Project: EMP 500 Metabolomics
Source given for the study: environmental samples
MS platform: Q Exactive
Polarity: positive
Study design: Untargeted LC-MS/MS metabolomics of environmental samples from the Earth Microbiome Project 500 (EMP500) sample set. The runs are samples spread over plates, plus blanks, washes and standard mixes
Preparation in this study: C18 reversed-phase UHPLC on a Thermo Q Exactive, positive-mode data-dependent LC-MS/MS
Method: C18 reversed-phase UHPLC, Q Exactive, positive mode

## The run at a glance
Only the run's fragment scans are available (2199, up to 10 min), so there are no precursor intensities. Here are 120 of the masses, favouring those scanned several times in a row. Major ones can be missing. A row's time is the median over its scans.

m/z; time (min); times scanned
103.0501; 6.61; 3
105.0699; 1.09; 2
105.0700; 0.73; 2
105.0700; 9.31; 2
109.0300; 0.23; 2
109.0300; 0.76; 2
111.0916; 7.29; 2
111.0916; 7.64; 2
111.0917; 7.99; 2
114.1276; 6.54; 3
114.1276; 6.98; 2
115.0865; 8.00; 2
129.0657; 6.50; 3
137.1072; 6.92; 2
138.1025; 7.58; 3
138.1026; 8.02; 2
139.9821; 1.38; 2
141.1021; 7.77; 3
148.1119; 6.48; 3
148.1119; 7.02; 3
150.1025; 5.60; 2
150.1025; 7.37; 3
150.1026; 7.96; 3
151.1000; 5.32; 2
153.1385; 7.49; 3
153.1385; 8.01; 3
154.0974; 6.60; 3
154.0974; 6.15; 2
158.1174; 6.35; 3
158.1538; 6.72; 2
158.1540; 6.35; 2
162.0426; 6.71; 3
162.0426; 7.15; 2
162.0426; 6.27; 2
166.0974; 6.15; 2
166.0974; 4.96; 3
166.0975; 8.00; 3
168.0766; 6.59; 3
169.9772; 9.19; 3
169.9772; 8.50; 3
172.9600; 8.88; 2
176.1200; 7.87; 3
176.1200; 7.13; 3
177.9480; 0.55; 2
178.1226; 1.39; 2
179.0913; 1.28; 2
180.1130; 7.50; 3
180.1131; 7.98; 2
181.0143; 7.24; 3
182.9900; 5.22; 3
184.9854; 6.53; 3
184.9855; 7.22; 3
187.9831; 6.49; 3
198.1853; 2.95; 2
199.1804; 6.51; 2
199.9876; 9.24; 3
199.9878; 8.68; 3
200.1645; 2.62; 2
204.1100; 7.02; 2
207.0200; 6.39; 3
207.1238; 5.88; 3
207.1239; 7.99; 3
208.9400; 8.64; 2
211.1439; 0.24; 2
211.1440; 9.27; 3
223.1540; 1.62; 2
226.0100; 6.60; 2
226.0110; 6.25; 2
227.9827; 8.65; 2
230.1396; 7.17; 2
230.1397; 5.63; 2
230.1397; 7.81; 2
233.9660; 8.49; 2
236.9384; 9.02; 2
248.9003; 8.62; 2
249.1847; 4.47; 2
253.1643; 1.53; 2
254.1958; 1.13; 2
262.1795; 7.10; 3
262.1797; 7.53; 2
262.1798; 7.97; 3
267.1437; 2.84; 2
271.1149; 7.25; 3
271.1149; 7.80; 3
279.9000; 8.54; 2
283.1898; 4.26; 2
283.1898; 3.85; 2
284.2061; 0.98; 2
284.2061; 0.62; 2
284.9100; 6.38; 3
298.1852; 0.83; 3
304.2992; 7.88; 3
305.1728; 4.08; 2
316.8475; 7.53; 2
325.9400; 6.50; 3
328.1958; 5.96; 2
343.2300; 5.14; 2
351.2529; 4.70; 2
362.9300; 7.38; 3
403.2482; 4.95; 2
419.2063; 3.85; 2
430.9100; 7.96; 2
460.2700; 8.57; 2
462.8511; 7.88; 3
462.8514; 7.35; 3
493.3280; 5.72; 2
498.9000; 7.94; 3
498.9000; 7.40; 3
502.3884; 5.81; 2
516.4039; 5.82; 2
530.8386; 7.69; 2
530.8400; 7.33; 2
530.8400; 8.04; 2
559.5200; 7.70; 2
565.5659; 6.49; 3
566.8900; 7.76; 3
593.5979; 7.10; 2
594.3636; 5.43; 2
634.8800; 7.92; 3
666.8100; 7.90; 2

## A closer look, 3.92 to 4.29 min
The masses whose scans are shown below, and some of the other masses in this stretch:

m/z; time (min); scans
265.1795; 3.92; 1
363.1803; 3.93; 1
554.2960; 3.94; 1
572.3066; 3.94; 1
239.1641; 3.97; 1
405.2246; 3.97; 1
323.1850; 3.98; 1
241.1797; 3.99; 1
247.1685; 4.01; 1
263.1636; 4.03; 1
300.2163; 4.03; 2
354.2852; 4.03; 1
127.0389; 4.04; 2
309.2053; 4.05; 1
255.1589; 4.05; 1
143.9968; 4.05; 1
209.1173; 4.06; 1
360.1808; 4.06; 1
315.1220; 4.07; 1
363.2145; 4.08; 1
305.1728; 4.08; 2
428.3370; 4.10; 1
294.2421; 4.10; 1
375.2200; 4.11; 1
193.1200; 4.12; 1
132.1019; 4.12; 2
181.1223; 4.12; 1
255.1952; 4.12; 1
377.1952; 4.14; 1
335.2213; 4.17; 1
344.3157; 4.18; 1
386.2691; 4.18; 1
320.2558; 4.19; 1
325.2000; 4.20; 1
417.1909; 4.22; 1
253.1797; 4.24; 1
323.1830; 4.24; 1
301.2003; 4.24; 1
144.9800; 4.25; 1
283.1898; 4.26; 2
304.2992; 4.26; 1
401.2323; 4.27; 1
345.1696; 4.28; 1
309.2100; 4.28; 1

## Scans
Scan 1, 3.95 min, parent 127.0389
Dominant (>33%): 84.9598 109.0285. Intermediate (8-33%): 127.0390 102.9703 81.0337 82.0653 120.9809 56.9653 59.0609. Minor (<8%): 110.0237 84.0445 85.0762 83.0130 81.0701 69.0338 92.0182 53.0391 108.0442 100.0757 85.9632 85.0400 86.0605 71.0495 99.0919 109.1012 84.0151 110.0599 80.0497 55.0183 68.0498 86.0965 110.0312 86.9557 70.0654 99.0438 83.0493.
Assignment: Tentative composition C6H7O3+.

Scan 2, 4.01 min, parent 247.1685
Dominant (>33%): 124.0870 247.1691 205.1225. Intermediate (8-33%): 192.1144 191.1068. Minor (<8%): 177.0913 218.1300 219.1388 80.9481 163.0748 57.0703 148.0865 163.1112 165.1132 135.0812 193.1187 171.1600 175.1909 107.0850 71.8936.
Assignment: Ion formula C16H23O2+; adduct and structure open.

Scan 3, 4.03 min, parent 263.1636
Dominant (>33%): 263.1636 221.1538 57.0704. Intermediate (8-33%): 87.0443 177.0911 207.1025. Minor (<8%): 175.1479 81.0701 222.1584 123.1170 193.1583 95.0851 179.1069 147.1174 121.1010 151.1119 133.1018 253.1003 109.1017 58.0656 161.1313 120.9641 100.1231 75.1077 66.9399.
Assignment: Ion formula C16H23O3+; adduct and structure open.
Peak formulas, by exact mass: 263.1636 C16H23O3+ (precursor); 221.1538 C14H21O2+; 207.1025 C12H15O3+; 177.0911 C11H13O2+; 175.1479 C13H19+; 87.0443 C4H7O2+; 81.0701 C6H9+; 57.0704 C4H9+

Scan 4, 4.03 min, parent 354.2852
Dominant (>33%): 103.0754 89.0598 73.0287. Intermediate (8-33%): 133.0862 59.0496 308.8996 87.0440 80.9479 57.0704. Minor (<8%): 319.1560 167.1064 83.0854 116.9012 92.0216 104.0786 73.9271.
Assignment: Likely formula C17H36O6 ([M+NH4]+, ion C17H40NO6+). This scan alone may not settle the call.
Chance of each structure for C17H36O6 [M+NH4]+: CCCCOCCOCCOCOCCOCCOCCCC (0.38); none of these (0.62)
Peak formulas, by exact mass: 133.0862 C6H13O3+; 103.0754 C5H11O2+; 89.0598 C4H9O2+; 87.0440 C4H7O2+; 73.0287 C3H5O2+; 59.0496 C3H7O+; 57.0704 C4H9+

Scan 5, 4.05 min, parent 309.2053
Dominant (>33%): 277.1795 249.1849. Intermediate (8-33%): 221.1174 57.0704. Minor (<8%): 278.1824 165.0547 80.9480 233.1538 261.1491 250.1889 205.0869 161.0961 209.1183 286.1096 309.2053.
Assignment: Likely formula C18H28O4 ([M+H]+, ion C18H29O4+).
Peak formulas, by exact mass: 309.2053 C18H29O4+ (precursor); 277.1795 C17H25O3+; 249.1849 C16H25O2+; 221.1174 C13H17O3+; 165.0547 C9H9O3+; 57.0704 C4H9+

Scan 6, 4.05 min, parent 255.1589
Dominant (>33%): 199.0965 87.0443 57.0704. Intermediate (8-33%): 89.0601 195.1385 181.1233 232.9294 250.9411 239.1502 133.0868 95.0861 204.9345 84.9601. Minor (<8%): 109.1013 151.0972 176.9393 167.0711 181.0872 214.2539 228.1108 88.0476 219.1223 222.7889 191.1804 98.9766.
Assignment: Likely formula C14H22O4 ([M+H]+, ion C14H23O4+).
Peak formulas, by exact mass: 199.0965 C10H15O4+; 195.1385 C12H19O2+; 181.1233 C11H17O2+; 167.0711 C9H11O3+; 151.0972 C6H15O4+; 109.1013 C8H13+; 95.0861 C7H11+; 87.0443 C4H7O2+; 57.0704 C4H9+

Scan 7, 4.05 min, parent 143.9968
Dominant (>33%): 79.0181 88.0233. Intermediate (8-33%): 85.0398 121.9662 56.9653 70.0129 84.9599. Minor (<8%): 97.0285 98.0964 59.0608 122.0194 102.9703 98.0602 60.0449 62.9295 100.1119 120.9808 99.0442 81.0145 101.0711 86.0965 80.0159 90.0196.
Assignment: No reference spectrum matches. No formula scored well. Low-mass fragments fit 79.0181 C5H3O+.

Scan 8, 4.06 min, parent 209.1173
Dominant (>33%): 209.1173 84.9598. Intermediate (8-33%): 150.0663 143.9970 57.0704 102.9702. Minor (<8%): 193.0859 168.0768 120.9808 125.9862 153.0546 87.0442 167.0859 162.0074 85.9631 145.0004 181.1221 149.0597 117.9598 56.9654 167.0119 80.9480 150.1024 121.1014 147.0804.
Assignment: Tentative composition C12H17O3+. This scan alone may not settle the call.

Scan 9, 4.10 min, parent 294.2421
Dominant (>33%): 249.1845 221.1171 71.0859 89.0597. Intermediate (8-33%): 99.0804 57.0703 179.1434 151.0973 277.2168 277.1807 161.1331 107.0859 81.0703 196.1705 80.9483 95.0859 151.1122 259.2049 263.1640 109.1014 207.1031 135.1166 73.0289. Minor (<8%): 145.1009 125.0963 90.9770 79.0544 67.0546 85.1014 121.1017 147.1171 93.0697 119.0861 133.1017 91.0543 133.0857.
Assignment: Ion formula C18H32NO2+; adduct and structure open.
Peak formulas, by exact mass: 277.2168 C18H29O2+; 259.2049 C18H27O+; 249.1845 C16H25O2+; 196.1705 C12H22NO+; 179.1434 C12H19O+; 161.1331 C12H17+; 151.1122 C10H15O+; 147.1171 C11H15+; 145.1009 C11H13+; 135.1166 C10H15+; 133.1017 C10H13+; 125.0963 C8H13O+; 121.1017 C9H13+; 119.0861 C9H11+; 109.1014 C8H13+; 107.0859 C8H11+; 99.0804 C6H11O+; 95.0859 C7H11+; 93.0697 C7H9+; 91.0543 C7H7+; 85.1014 C6H13+; 81.0703 C6H9+; 79.0544 C6H7+; 73.0289 C3H5O2+; 71.0859 C5H11+; 67.0546 C5H7+; 57.0703 C4H9+

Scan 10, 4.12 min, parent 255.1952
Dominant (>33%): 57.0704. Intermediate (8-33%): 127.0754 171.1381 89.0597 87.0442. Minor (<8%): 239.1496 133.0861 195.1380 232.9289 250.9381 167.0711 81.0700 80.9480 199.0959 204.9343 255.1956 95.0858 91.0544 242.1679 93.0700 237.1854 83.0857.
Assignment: Ion formula C15H27O3+; adduct and structure open.
Peak formulas, by exact mass: 255.1956 C15H27O3+ (precursor); 195.1380 C12H19O2+; 171.1381 C10H19O2+; 127.0754 C7H11O2+; 87.0442 C4H7O2+; 57.0704 C4H9+

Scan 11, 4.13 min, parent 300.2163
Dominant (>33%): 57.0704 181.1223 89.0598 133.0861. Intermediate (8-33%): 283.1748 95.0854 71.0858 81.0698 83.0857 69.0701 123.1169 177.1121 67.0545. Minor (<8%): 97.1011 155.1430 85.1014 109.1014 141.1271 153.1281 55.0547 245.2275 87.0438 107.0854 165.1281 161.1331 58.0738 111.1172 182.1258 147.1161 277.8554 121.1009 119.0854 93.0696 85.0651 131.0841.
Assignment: Likely formula C16H26O4 ([M+NH4]+, ion C16H30NO4+).
Peak formulas, by exact mass: 181.1223 C11H17O2+; 155.1430 C10H19O+; 123.1169 C9H15+; 97.1011 C7H13+; 95.0854 C7H11+; 85.1014 C6H13+; 83.0857 C6H11+; 81.0698 C6H9+; 71.0858 C5H11+; 69.0701 C5H9+; 67.0545 C5H7+; 57.0704 C4H9+

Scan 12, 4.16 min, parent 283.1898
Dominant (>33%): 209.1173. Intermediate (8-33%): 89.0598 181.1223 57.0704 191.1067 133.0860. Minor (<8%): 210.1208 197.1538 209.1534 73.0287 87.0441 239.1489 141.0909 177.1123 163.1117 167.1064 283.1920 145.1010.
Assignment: Likely formula C16H26O4 ([M+H]+, ion C16H27O4+).
Peak formulas, by exact mass: 283.1920 C16H27O4+ (precursor); 209.1534 C13H21O2+; 209.1173 C12H17O3+; 197.1538 C12H21O2+; 181.1223 C11H17O2+; 57.0704 C4H9+

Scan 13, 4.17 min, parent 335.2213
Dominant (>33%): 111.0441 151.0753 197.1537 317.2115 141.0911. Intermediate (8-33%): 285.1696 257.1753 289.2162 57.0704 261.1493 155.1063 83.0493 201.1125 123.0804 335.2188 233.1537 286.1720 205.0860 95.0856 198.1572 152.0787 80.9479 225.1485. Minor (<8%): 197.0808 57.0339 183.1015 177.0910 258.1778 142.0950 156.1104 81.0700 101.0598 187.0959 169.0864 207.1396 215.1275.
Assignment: Ion formula C20H31O4+; adduct and structure open.
Peak formulas, by exact mass: 335.2188 C20H31O4+ (precursor); 317.2115 C20H29O3+; 289.2162 C19H29O2+; 261.1493 C16H21O3+; 257.1753 C14H25O4+; 233.1537 C15H21O2+; 225.1485 C13H21O3+; 205.0860 C12H13O3+; 201.1125 C10H17O4+; 197.1537 C12H21O2+; 197.0808 C10H13O4+; 183.1015 C10H15O3+; 177.0910 C11H13O2+; 155.1063 C9H15O2+; 151.0753 C9H11O2+; 141.0911 C8H13O2+; 123.0804 C8H11O+; 111.0441 C6H7O2+; 95.0856 C7H11+; 83.0493 C5H7O+; 57.0704 C4H9+; 57.0339 C3H5O+

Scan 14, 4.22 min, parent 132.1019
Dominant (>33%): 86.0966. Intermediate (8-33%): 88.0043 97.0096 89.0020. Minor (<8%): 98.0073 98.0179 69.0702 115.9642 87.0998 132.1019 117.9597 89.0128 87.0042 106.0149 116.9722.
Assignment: Likely formula C6H13NO2 ([M+H]+, ion C6H14NO2+).
Chance of each structure for C6H13NO2 [M+H]+: Leucine, CC(C)CC(N)C(=O)O (0.13); Isoleucine, CCC(C)C(N)C(=O)O (0.06); Norleucine, CCCCC(N)C(=O)O (0.04); none of these (0.77)
Peak formulas, by exact mass: 132.1019 C6H14NO2+ (precursor); 86.0966 C5H12N+; 69.0702 C5H9+

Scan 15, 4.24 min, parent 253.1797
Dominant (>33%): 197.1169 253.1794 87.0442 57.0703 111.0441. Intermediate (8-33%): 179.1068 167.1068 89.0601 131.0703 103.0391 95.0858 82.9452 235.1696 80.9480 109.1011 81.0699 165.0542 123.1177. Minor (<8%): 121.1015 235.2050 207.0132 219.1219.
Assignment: Likely formula C15H24O3 ([M+H]+, ion C15H25O3+).
Peak formulas, by exact mass: 253.1794 C15H25O3+ (precursor); 235.1696 C15H23O2+; 197.1169 C11H17O3+; 179.1068 C11H15O2+; 167.1068 C10H15O2+; 131.0703 C6H11O3+; 123.1177 C9H15+; 121.1015 C9H13+; 111.0441 C6H7O2+; 109.1011 C8H13+; 103.0391 C4H7O3+; 95.0858 C7H11+; 87.0442 C4H7O2+; 81.0699 C6H9+; 57.0703 C4H9+

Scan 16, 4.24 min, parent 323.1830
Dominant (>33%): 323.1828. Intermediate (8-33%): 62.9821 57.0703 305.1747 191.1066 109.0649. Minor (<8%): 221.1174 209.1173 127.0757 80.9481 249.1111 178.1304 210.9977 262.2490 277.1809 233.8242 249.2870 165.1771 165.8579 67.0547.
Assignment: Tentative composition C18H27O5+. This scan alone may not settle the call.
Peak formulas, by exact mass: 323.1828 C18H27O5+ (precursor); 305.1747 C18H25O4+; 277.1809 C17H25O3+; 249.1111 C14H17O4+; 221.1174 C13H17O3+; 209.1173 C12H17O3+; 191.1066 C12H15O2+; 127.0757 C7H11O2+; 109.0649 C7H9O+; 67.0547 C5H7+; 57.0703 C4H9+

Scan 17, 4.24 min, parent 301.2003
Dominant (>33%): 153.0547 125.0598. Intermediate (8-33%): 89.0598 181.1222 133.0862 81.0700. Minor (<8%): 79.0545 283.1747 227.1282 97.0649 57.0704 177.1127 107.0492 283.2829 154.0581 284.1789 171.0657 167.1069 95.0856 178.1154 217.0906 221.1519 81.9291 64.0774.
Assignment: Ion formula C16H29O5+; adduct and structure open. This ion alone may not settle the call.
Peak formulas, by exact mass: 227.1282 C12H19O4+; 181.1222 C11H17O2+; 153.0547 C8H9O3+; 133.0862 C6H13O3+; 125.0598 C7H9O2+; 97.0649 C6H9O+; 89.0598 C4H9O2+; 81.0700 C6H9+; 79.0545 C6H7+; 57.0704 C4H9+

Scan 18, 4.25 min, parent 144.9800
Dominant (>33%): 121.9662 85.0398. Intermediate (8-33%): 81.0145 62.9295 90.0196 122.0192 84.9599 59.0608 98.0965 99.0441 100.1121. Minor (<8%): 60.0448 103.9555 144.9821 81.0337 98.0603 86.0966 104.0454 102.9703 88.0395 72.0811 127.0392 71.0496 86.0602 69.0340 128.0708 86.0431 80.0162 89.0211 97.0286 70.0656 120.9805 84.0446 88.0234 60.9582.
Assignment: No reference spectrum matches. No formula scored well. Losses from the precursor: C2H4O2 to 84.9599.

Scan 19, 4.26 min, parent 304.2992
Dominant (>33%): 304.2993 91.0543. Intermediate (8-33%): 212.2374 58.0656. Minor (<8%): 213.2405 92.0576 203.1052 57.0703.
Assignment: [M]+ of C21H38N; probably Benzododecinium, CCCCCCCCCCCC[N+](C)(C)Cc1ccccc1 or a near isomer. Likely class: Benzene and substituted derivatives.
Peak formulas, by exact mass: 304.2993 C21H38N+ (precursor); 212.2374 C14H30N+; 91.0543 C7H7+; 58.0656 C3H8N+

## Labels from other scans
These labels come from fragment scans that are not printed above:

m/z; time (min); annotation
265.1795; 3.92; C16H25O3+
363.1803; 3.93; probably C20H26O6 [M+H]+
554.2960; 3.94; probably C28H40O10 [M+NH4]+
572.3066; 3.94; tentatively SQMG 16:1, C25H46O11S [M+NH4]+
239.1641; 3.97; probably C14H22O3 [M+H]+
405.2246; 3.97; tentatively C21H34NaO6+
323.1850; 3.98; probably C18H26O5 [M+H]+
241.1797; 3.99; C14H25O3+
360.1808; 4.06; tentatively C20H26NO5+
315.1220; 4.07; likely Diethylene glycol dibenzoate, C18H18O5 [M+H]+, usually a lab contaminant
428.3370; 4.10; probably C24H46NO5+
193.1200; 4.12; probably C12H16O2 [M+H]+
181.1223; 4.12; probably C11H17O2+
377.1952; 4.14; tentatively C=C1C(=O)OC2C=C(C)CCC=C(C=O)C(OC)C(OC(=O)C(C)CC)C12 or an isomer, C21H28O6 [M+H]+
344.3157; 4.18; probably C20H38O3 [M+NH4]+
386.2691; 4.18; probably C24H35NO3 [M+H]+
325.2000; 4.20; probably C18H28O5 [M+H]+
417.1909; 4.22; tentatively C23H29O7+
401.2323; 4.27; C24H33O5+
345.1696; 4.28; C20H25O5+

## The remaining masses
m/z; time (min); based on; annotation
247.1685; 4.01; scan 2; probably C16H23O2+
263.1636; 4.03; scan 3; C16H23O3+
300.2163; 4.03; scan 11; probably C16H26O4 [M+NH4]+
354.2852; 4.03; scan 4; probably C17H36O6 [M+NH4]+
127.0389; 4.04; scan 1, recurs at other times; tentatively C6H7O3+ (perhaps background, or a peak's tail)
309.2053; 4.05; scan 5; probably C18H28O4 [M+H]+
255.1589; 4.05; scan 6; probably C14H22O4 [M+H]+
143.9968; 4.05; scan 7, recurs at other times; unlabelled (perhaps background, or a peak's tail)
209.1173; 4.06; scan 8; tentatively C12H17O3+
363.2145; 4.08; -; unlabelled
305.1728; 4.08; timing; probably [M+Na]+ of the molecule that gives 300.2163 (C16H26O4)
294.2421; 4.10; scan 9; C18H32NO2+
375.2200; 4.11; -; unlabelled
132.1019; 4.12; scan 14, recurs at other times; probably C6H13NO2 [M+H]+ (perhaps background, or a peak's tail)
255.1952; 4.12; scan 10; C15H27O3+
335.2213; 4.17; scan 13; C20H31O4+
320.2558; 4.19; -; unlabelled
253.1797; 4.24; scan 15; probably C15H24O3 [M+H]+
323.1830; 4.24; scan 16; tentatively C18H27O5+
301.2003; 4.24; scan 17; probably C16H29O5+
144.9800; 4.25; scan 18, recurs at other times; unlabelled (perhaps background, or a peak's tail)
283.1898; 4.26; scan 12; probably C16H26O4 [M+H]+
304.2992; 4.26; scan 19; likely Benzododecinium or an isomer, C21H38N [M]+, usually a lab contaminant
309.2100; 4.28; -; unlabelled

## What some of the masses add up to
- At 4.03 min, 2 masses probably come from one molecule, C16H26O4: 300.2163 [M+NH4]+ and 305.1728 [M+Na]+.